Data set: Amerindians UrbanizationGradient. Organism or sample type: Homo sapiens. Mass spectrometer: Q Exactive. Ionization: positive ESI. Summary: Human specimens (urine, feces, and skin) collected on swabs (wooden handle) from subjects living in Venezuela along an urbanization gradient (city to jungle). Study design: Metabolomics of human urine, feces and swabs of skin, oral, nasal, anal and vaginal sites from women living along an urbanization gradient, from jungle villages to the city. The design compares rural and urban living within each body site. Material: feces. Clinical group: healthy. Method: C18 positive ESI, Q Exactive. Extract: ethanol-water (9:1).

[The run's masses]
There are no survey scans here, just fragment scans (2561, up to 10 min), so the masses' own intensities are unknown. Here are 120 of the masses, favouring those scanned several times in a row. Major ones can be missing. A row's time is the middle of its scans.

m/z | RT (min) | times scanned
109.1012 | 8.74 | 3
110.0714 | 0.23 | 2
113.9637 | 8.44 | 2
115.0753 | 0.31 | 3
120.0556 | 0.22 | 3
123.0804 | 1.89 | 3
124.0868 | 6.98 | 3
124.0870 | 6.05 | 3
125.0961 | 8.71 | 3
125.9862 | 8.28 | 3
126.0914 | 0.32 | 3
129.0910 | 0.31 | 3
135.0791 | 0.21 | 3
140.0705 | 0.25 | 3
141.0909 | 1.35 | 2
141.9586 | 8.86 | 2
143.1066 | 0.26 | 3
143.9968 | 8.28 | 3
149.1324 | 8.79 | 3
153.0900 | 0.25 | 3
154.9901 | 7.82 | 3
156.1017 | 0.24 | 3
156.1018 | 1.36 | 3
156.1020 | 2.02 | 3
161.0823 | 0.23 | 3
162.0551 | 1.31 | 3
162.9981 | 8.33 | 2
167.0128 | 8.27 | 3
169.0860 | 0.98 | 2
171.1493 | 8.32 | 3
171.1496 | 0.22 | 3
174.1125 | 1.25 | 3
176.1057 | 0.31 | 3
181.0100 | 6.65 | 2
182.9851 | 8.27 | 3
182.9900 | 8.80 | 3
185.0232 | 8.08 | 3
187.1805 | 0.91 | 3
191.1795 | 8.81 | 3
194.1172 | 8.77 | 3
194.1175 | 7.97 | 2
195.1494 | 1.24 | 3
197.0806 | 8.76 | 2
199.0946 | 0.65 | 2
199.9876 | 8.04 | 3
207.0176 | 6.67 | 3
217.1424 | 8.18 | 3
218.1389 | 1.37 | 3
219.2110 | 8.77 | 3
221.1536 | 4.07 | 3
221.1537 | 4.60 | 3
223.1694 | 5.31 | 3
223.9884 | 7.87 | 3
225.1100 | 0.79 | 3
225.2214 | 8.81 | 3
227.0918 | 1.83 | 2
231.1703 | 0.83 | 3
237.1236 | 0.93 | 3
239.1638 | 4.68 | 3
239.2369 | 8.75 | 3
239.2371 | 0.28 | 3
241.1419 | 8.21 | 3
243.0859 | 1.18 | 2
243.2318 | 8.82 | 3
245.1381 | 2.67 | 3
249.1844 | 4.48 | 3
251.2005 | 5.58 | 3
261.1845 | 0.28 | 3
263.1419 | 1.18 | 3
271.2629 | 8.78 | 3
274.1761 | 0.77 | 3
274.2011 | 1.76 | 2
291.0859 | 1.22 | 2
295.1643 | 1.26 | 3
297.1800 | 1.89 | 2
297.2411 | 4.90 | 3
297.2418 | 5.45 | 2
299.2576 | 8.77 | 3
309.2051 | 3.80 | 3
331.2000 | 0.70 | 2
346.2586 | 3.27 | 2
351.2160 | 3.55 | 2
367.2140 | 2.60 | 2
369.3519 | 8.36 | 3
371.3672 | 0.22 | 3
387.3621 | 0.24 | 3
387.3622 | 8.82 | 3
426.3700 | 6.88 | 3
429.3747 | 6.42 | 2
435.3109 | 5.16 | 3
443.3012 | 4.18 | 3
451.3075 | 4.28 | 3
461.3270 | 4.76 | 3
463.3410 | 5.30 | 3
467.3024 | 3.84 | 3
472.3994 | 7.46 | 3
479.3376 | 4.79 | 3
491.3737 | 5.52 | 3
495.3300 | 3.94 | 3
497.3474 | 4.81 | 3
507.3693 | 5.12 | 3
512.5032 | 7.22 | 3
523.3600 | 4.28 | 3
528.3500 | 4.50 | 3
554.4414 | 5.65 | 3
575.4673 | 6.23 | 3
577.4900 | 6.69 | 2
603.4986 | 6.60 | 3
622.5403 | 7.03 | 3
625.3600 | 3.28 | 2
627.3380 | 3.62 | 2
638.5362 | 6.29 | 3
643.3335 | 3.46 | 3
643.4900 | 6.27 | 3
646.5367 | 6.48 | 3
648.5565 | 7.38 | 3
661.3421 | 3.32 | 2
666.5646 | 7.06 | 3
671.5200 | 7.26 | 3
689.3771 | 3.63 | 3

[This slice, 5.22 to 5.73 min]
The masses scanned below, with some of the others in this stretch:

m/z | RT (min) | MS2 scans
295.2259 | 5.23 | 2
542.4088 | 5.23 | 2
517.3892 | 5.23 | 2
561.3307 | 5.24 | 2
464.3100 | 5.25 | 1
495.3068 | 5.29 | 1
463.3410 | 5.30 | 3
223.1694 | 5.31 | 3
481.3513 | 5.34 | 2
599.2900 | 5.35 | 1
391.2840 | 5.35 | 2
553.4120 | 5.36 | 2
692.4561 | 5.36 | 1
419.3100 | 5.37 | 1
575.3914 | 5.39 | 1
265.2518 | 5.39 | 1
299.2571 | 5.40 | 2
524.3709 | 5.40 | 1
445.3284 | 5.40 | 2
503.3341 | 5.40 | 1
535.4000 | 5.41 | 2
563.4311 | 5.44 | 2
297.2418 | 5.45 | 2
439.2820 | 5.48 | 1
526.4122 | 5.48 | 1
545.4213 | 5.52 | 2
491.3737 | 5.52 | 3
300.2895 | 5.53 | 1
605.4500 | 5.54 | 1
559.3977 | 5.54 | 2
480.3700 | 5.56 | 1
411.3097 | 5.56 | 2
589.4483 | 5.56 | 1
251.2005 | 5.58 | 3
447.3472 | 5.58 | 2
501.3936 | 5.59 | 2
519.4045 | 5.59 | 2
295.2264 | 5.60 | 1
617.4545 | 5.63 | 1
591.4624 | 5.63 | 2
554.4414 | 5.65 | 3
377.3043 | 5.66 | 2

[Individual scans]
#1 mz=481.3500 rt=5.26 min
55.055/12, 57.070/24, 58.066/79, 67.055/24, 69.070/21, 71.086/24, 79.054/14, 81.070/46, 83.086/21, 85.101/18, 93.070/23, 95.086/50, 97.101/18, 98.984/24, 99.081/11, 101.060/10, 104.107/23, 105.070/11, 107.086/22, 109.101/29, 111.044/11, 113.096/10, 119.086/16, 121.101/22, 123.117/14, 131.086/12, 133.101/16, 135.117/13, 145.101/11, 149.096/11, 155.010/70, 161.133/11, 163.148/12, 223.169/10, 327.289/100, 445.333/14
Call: Best ion formula, uncertain: C28H49O6+. This scan alone may not settle the call. Confidence 0.58.
Annotated peaks:
- 55.055: C4H7+
- 57.070: C4H9+
- 67.055: C5H7+
- 69.070: C5H9+
- 71.086: C5H11+
- 79.054: C6H7+
- 81.070: C6H9+
- 83.086: C6H11+
- 85.101: C6H13+
- 93.070: C7H9+
- 95.086: C7H11+
- 97.101: C7H13+
- 99.081: C6H11O+
- 101.060: C5H9O2+
- 105.070: C8H9+
- 107.086: C8H11+
- 109.101: C8H13+
- 111.044: C6H7O2+
- 113.096: C7H13O+
- 119.086: C9H11+
- 123.117: C9H15+
- 131.086: C10H11+
- 145.101: C11H13+
- 149.096: C10H13O+
- 161.133: C12H17+
- 163.148: C12H19+
- 223.169: C14H23O2+
- 327.289: C20H39O3+
- 445.333: C28H45O4+

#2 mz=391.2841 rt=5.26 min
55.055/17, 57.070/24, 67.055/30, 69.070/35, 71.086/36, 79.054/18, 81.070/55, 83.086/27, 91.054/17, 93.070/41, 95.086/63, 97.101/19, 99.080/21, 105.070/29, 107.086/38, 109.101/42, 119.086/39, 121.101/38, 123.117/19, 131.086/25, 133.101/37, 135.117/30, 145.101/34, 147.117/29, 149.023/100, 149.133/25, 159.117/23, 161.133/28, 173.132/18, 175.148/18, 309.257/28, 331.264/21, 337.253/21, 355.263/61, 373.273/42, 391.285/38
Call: The ion is C24H39O4+. Confidence 0.99. Class: Steroids and steroid derivatives.
Annotated peaks:
- 55.055: C4H7+
- 57.070: C4H9+
- 67.055: C5H7+
- 69.070: C5H9+
- 71.086: C5H11+
- 79.054: C6H7+
- 81.070: C6H9+
- 83.086: C6H11+
- 91.054: C7H7+
- 93.070: C7H9+
- 95.086: C7H11+
- 97.101: C7H13+
- 99.080: C6H11O+
- 105.070: C8H9+
- 107.086: C8H11+
- 109.101: C8H13+
- 119.086: C9H11+
- 123.117: C9H15+
- 131.086: C10H11+
- 145.101: C11H13+
- 147.117: C11H15+
- 149.023: C8H5O3+
- 149.133: C11H17+
- 159.117: C12H15+
- 161.133: C12H17+
- 173.132: C13H17+
- 175.148: C13H19+
- 309.257: C23H33+
- 331.264: C22H35O2+
- 337.253: C24H33O+
- 355.263: C24H35O2+
- 373.273: C24H37O3+
- 391.285: C24H39O4+ precursor

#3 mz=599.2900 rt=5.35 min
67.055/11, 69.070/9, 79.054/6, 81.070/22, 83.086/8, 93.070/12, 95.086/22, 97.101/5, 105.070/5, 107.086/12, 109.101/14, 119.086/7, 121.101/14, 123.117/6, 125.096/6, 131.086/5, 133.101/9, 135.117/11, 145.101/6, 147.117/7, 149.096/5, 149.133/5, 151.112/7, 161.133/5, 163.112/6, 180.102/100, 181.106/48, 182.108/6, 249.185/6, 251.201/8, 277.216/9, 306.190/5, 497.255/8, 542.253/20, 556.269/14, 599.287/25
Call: By mass alone: 161.133 C12H17+, 149.133 C11H17+, 147.117 C11H15+, 145.101 C11H13+, 131.086 C10H11+, 123.117 C9H15+, 119.086 C9H11+, 109.101 C8H13+, 107.086 C8H11+, 105.070 C8H9+, 97.101 C7H13+, 95.086 C7H11+, 93.070 C7H9+, 83.086 C6H11+, 81.070 C6H9+, 79.054 C6H7+, 69.070 C5H9+, 67.055 C5H7+.

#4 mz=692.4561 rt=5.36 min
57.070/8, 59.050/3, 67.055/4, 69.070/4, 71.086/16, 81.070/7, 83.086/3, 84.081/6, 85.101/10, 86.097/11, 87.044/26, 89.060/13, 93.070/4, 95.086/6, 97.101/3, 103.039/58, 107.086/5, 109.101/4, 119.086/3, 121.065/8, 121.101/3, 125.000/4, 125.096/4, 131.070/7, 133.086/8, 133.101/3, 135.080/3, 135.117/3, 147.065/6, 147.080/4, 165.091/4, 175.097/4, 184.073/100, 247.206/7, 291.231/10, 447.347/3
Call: By mass alone: 103.039 C4H7O3+, 95.086 C7H11+, 89.060 C4H9O2+, 87.044 C4H7O2+, 86.097 C5H12N+, 85.101 C6H13+, 84.081 C5H10N+, 81.070 C6H9+, 71.086 C5H11+, 57.070 C4H9+.

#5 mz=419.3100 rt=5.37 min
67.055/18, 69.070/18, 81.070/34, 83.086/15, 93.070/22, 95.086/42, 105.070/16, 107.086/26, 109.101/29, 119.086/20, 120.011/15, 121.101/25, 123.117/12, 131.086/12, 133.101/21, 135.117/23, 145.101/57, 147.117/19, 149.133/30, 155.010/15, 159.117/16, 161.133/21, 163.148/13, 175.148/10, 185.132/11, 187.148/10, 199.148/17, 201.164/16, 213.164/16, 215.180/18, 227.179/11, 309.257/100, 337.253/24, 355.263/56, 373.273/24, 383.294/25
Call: By mass alone: 163.148 C12H19+, 161.133 C12H17+, 159.117 C12H15+, 149.133 C11H17+, 147.117 C11H15+, 145.101 C11H13+, 131.086 C10H11+, 123.117 C9H15+, 119.086 C9H11+, 109.101 C8H13+, 107.086 C8H11+, 105.070 C8H9+, 95.086 C7H11+, 93.070 C7H9+, 83.086 C6H11+, 81.070 C6H9+, 69.070 C5H9+, 67.055 C5H7+.

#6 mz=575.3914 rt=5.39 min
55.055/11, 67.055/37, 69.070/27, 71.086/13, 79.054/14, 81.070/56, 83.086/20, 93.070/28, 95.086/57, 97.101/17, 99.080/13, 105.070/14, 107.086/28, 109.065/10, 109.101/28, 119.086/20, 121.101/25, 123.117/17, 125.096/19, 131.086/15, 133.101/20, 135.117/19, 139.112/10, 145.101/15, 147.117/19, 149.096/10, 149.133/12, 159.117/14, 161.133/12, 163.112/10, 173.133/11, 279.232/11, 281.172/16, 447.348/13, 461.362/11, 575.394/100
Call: By mass alone: 173.133 C13H17+, 161.133 C12H17+, 159.117 C12H15+, 149.133 C11H17+, 147.117 C11H15+, 145.101 C11H13+, 131.086 C10H11+, 123.117 C9H15+, 119.086 C9H11+, 109.101 C8H13+, 107.086 C8H11+, 105.070 C8H9+, 97.101 C7H13+, 95.086 C7H11+, 93.070 C7H9+, 83.086 C6H11+, 81.070 C6H9+, 79.054 C6H7+, 71.086 C5H11+, 69.070 C5H9+, 67.055 C5H7+, 55.055 C4H7+. Formula candidates: C34H55O7+, score 0.13.

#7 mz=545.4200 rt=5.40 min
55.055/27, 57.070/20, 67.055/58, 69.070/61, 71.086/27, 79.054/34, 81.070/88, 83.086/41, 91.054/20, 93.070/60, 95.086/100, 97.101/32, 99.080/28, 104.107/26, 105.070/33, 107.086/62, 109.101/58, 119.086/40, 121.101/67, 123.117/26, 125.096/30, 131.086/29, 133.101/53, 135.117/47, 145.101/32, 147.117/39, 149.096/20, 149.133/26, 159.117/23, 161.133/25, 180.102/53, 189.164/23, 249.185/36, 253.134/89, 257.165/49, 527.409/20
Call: Best ion formula, uncertain: C34H57O5+. Confidence 0.76.
Annotated peaks:
- 55.055: C4H7+
- 57.070: C4H9+
- 67.055: C5H7+
- 69.070: C5H9+
- 71.086: C5H11+
- 79.054: C6H7+
- 81.070: C6H9+
- 83.086: C6H11+
- 91.054: C7H7+
- 93.070: C7H9+
- 95.086: C7H11+
- 97.101: C7H13+
- 99.080: C6H11O+
- 105.070: C8H9+
- 107.086: C8H11+
- 109.101: C8H13+
- 119.086: C9H11+
- 123.117: C9H15+
- 125.096: C8H13O+
- 131.086: C10H11+
- 145.101: C11H13+
- 147.117: C11H15+
- 149.096: C10H13O+
- 149.133: C11H17+
- 159.117: C12H15+
- 161.133: C12H17+
- 189.164: C14H21+
- 249.185: C16H25O2+
- 527.409: C34H55O4+

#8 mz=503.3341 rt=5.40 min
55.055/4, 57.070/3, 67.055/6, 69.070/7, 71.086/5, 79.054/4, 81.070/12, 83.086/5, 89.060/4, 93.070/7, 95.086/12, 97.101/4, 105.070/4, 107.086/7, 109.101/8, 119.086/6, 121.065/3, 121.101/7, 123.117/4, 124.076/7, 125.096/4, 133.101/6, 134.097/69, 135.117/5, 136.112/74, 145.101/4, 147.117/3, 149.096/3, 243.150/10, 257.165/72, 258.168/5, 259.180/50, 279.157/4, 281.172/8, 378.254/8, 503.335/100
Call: Best ion formula, uncertain: C30H47O6+. This scan alone may not settle the call. Some main peaks are unassigned, so the spectrum may be mixed.

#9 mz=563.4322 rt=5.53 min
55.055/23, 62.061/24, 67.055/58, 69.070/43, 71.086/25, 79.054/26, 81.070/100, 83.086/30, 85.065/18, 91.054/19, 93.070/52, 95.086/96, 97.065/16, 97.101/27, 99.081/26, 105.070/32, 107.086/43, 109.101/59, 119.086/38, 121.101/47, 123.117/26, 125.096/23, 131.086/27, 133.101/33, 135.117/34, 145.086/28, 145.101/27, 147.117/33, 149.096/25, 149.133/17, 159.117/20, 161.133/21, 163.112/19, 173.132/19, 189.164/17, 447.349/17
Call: The ion is C34H59O6+. Confidence 0.92.
Annotated peaks:
- 55.055: C4H7+
- 67.055: C5H7+
- 69.070: C5H9+
- 71.086: C5H11+
- 79.054: C6H7+
- 81.070: C6H9+
- 83.086: C6H11+
- 85.065: C5H9O+
- 91.054: C7H7+
- 93.070: C7H9+
- 95.086: C7H11+
- 97.065: C6H9O+
- 97.101: C7H13+
- 99.081: C6H11O+
- 105.070: C8H9+
- 107.086: C8H11+
- 109.101: C8H13+
- 119.086: C9H11+
- 123.117: C9H15+
- 125.096: C8H13O+
- 131.086: C10H11+
- 145.086: C7H13O3+
- 145.101: C11H13+
- 147.117: C11H15+
- 149.096: C10H13O+
- 149.133: C11H17+
- 159.117: C12H15+
- 161.133: C12H17+
- 163.112: C11H15O+
- 173.132: C13H17+
- 189.164: C14H21+
- 447.349: C28H47O4+

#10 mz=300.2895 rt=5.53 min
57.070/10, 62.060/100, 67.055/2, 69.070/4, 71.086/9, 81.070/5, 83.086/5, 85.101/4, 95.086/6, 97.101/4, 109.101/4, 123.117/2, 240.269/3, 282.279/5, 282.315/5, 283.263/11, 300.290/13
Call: Neutral formula C18H37NO2 ([M+H]+); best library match Palmitoylethanolamide, SMILES CCCCCCCCCCCCCCCC(=O)NCCO. Branching and double-bond position are not determined by this spectrum. (Organic acids and derivatives > Carboximidic acids and derivatives).
Annotated peaks:
- 57.070: C4H9+
- 62.060: C2H8NO+
- 67.055: C5H7+
- 69.070: C5H9+
- 71.086: C5H11+
- 81.070: C6H9+
- 83.086: C6H11+
- 85.101: C6H13+
- 95.086: C7H11+
- 97.101: C7H13+
- 109.101: C8H13+
- 123.117: C9H15+
- 282.279: C18H36NO+
- 283.263: C18H35O2+
- 300.290: C18H38NO2+ precursor

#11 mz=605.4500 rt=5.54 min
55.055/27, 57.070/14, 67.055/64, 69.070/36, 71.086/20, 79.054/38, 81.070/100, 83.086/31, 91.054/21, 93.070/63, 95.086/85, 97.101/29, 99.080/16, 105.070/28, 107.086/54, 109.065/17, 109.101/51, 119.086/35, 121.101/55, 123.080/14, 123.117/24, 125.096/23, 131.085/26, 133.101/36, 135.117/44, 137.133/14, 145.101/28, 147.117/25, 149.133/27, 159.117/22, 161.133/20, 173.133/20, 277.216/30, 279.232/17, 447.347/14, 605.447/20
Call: By mass alone: 173.133 C13H17+, 161.133 C12H17+, 159.117 C12H15+, 149.133 C11H17+, 147.117 C11H15+, 145.101 C11H13+, 137.133 C10H17+, 131.085 C10H11+, 123.117 C9H15+, 119.086 C9H11+, 109.101 C8H13+, 107.086 C8H11+, 105.070 C8H9+, 97.101 C7H13+, 95.086 C7H11+, 93.070 C7H9+, 91.054 C7H7+, 83.086 C6H11+, 81.070 C6H9+, 79.054 C6H7+, 71.086 C5H11+, 69.070 C5H9+, 67.055 C5H7+, 57.070 C4H9+, 55.055 C4H7+. Formula candidates: C35H61N2O6+, score 0.09.

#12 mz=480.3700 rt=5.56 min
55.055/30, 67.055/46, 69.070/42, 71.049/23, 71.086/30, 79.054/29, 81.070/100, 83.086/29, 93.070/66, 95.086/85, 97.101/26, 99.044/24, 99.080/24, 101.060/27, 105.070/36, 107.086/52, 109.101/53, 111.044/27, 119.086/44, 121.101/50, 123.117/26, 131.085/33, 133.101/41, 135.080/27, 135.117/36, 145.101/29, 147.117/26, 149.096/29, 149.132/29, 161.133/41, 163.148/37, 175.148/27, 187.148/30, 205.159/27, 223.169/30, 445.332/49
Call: Neutral losses: H2O + NH3 to 445.332. Formula candidates: C28H50NO5+, score 0.55. Assuming C28H50NO5+: fragments: 445.332 C28H45O4+, 223.169 C14H23O2+, 205.159 C14H21O+, 187.148 C14H19+, 175.148 C13H19+, 163.148 C12H19+, 161.133 C12H17+, 149.132 C11H17+, 149.096 C10H13O+, 147.117 C11H15+, 145.101 C11H13+, 135.080 C9H11O+, 131.085 C10H11+, 123.117 C9H15+, 119.086 C9H11+, 111.044 C6H7O2+, 109.101 C8H13+, 107.086 C8H11+, 105.070 C8H9+, 101.060 C5H9O2+, 99.080 C6H11O+, 99.044 C5H7O2+, 97.101 C7H13+, 95.086 C7H11+, 93.070 C7H9+, 83.086 C6H11+, 81.070 C6H9+, 79.054 C6H7+, 71.086 C5H11+, 71.049 C4H7O+, 69.070 C5H9+, 67.055 C5H7+, 55.055 C4H7+.

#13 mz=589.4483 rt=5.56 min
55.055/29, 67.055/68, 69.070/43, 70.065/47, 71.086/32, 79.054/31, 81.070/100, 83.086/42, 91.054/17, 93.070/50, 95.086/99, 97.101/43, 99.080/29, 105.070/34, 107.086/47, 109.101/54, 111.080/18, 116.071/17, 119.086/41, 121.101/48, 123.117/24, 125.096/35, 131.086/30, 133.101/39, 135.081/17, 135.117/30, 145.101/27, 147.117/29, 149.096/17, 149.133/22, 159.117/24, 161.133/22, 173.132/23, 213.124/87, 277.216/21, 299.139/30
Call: By mass alone: 173.132 C13H17+, 161.133 C12H17+, 159.117 C12H15+, 149.133 C11H17+, 147.117 C11H15+, 145.101 C11H13+, 131.086 C10H11+, 123.117 C9H15+, 119.086 C9H11+, 116.071 C5H10NO2+, 109.101 C8H13+, 107.086 C8H11+, 105.070 C8H9+, 97.101 C7H13+, 95.086 C7H11+, 93.070 C7H9+, 91.054 C7H7+, 83.086 C6H11+, 81.070 C6H9+, 79.054 C6H7+, 71.086 C5H11+, 70.065 C4H8N+, 69.070 C5H9+, 67.055 C5H7+, 55.055 C4H7+. Formula candidates: C35H62N2O3P+, score 0.17.

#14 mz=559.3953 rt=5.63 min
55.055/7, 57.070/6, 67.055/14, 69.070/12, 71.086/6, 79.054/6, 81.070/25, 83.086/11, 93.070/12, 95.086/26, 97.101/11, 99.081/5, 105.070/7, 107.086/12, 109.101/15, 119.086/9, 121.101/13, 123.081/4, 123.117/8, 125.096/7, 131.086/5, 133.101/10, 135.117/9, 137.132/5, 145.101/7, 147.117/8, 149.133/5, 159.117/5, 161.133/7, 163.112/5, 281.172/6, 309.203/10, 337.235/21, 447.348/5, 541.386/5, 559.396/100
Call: Likely formula C32H56O6 ([M+Na]+, ion C32H56NaO6+). This scan alone may not settle the call. Confidence 0.82.
Annotated peaks:
- 55.055: C4H7+
- 57.070: C4H9+
- 67.055: C5H7+
- 69.070: C5H9+
- 71.086: C5H11+
- 79.054: C6H7+
- 81.070: C6H9+
- 83.086: C6H11+
- 93.070: C7H9+
- 95.086: C7H11+
- 97.101: C7H13+
- 99.081: C6H11O+
- 105.070: C8H9+
- 107.086: C8H11+
- 109.101: C8H13+
- 119.086: C9H11+
- 123.081: C8H11O+
- 123.117: C9H15+
- 125.096: C8H13O+
- 131.086: C10H11+
- 137.132: C10H17+
- 145.101: C11H13+
- 147.117: C11H15+
- 149.133: C11H17+
- 159.117: C12H15+
- 161.133: C12H17+
- 163.112: C11H15O+
- 281.172: C14H26NaO4+
- 309.203: C16H30NaO4+
- 337.235: C18H34NaO4+
- 447.348: C28H47O4+
- 541.386: C32H54NaO5+
- 559.396: C32H56NaO6+ precursor

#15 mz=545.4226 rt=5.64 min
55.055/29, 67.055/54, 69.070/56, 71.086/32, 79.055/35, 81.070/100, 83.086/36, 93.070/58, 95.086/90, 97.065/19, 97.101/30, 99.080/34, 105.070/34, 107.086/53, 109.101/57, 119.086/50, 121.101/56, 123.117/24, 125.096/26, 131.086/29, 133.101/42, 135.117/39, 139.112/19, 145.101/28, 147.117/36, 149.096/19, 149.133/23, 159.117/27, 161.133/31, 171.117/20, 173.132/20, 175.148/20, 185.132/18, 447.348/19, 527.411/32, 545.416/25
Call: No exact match. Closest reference: DG 36:6 ([M+H]+ 613.4827), shifted by -68.0626 (-C5H8). So [M+H]+ of C34H56O5. The scaffold is a hypothesis.
Annotated peaks:
- 55.055: C4H7+
- 67.055: C5H7+
- 69.070: C5H9+
- 71.086: C5H11+
- 79.055: C6H7+
- 81.070: C6H9+
- 83.086: C6H11+
- 93.070: C7H9+
- 95.086: C7H11+
- 97.101: C7H13+
- 99.080: C6H11O+
- 105.070: C8H9+
- 107.086: C8H11+
- 109.101: C8H13+
- 119.086: C9H11+
- 123.117: C9H15+
- 131.086: C10H11+
- 145.101: C11H13+
- 147.117: C11H15+
- 149.133: C11H17+
- 159.117: C12H15+
- 161.133: C12H17+
- 171.117: C13H15+
- 173.132: C13H17+
- 175.148: C13H19+
- 185.132: C14H17+
- 545.416: C34H57O5+ precursor

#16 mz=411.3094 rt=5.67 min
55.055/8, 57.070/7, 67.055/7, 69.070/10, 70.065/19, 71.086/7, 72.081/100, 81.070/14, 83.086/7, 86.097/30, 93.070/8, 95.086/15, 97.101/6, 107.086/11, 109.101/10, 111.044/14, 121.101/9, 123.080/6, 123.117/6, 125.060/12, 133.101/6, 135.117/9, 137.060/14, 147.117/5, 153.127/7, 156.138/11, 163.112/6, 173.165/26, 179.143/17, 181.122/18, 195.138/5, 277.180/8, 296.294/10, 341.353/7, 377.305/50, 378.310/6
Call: By mass alone: 147.117 C11H15+, 123.117 C9H15+, 109.101 C8H13+, 107.086 C8H11+, 97.101 C7H13+, 95.086 C7H11+, 93.070 C7H9+, 86.097 C5H12N+, 83.086 C6H11+, 81.070 C6H9+, 72.081 C4H10N+, 71.086 C5H11+, 70.065 C4H8N+, 69.070 C5H9+, 67.055 C5H7+, 57.070 C4H9+, 55.055 C4H7+.

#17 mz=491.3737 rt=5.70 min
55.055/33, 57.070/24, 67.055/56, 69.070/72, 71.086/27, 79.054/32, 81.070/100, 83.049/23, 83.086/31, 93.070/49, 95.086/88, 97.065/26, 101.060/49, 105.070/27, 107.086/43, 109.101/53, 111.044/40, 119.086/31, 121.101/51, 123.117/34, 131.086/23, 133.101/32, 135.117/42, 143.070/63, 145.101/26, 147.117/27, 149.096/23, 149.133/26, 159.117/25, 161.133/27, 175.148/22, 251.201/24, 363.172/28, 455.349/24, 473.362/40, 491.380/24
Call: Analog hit: Panaxatriol | CC1(C)CCCC(C)(C2CCC3(C)C2C(O)CC2C4(C)CCC(O)C(C)(C)C4C(O)CC23C)O1 | [M+H-H2O]+ | delta +31.9898 | +O2. That gives C30H51O5+. Treat the relationship as a lead only.
Annotated peaks:
- 57.070: C4H9+
- 67.055: C5H7+
- 69.070: C5H9+
- 79.054: C6H7+
- 81.070: C6H9+
- 83.086: C6H11+
- 93.070: C7H9+
- 95.086: C7H11+
- 101.060: C5H9O2+
- 105.070: C8H9+
- 107.086: C8H11+
- 109.101: C8H13+
- 111.044: C6H7O2+
- 119.086: C9H11+
- 123.117: C9H15+
- 131.086: C10H11+
- 145.101: C11H13+
- 147.117: C11H15+
- 149.133: C11H17+
- 159.117: C12H15+
- 161.133: C12H17+
- 175.148: C13H19+
- 455.349: C30H47O3+
- 473.362: C30H49O4+

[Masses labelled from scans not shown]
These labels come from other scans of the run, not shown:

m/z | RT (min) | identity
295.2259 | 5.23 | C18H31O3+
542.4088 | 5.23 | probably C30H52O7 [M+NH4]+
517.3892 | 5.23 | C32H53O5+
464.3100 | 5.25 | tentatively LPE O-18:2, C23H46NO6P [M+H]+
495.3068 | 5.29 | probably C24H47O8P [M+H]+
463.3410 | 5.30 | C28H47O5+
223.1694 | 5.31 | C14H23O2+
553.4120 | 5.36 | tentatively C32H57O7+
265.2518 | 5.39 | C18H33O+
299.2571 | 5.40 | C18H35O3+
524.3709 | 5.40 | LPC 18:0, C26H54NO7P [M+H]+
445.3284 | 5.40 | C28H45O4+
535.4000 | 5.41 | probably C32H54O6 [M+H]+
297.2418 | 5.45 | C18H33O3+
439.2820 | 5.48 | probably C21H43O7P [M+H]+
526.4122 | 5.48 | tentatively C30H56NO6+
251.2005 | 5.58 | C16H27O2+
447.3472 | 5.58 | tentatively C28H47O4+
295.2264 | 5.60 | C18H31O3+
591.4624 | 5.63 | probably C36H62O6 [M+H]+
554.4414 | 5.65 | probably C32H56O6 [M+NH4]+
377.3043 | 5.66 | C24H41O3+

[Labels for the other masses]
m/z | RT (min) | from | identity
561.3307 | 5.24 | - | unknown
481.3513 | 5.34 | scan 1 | tentatively C28H49O6+
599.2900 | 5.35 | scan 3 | unknown
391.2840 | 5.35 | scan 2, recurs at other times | C24H39O4+ (perhaps background, or a peak's tail)
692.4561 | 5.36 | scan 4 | unknown
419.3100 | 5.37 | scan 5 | unknown
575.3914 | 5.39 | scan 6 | unknown
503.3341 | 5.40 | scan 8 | tentatively C30H47O6+ (the spectrum may be mixed)
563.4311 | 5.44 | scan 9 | C34H59O6+
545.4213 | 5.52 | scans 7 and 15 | probably C34H56O5 [M+H]+
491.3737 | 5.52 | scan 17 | C30H51O5+
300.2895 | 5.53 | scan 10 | putatively Palmitoylethanolamide or an isomer, C18H37NO2 [M+H]+
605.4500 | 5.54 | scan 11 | unknown
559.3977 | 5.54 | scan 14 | probably C32H56O6 [M+Na]+
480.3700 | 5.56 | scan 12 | unknown
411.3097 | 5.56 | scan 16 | unknown
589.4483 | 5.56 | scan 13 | unknown
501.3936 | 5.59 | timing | probably [M+H-2H2O]+ of the molecule that gives 554.4414 (C32H56O6)
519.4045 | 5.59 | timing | probably [M+H-H2O]+ of the molecule that gives 554.4414 (C32H56O6)
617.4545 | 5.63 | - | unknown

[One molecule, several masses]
- At 5.65 min, 3 masses probably come from one molecule, C32H56O6: 554.4414 [M+NH4]+, 519.4045 [M+H-H2O]+ and 501.3936 [M+H-2H2O]+.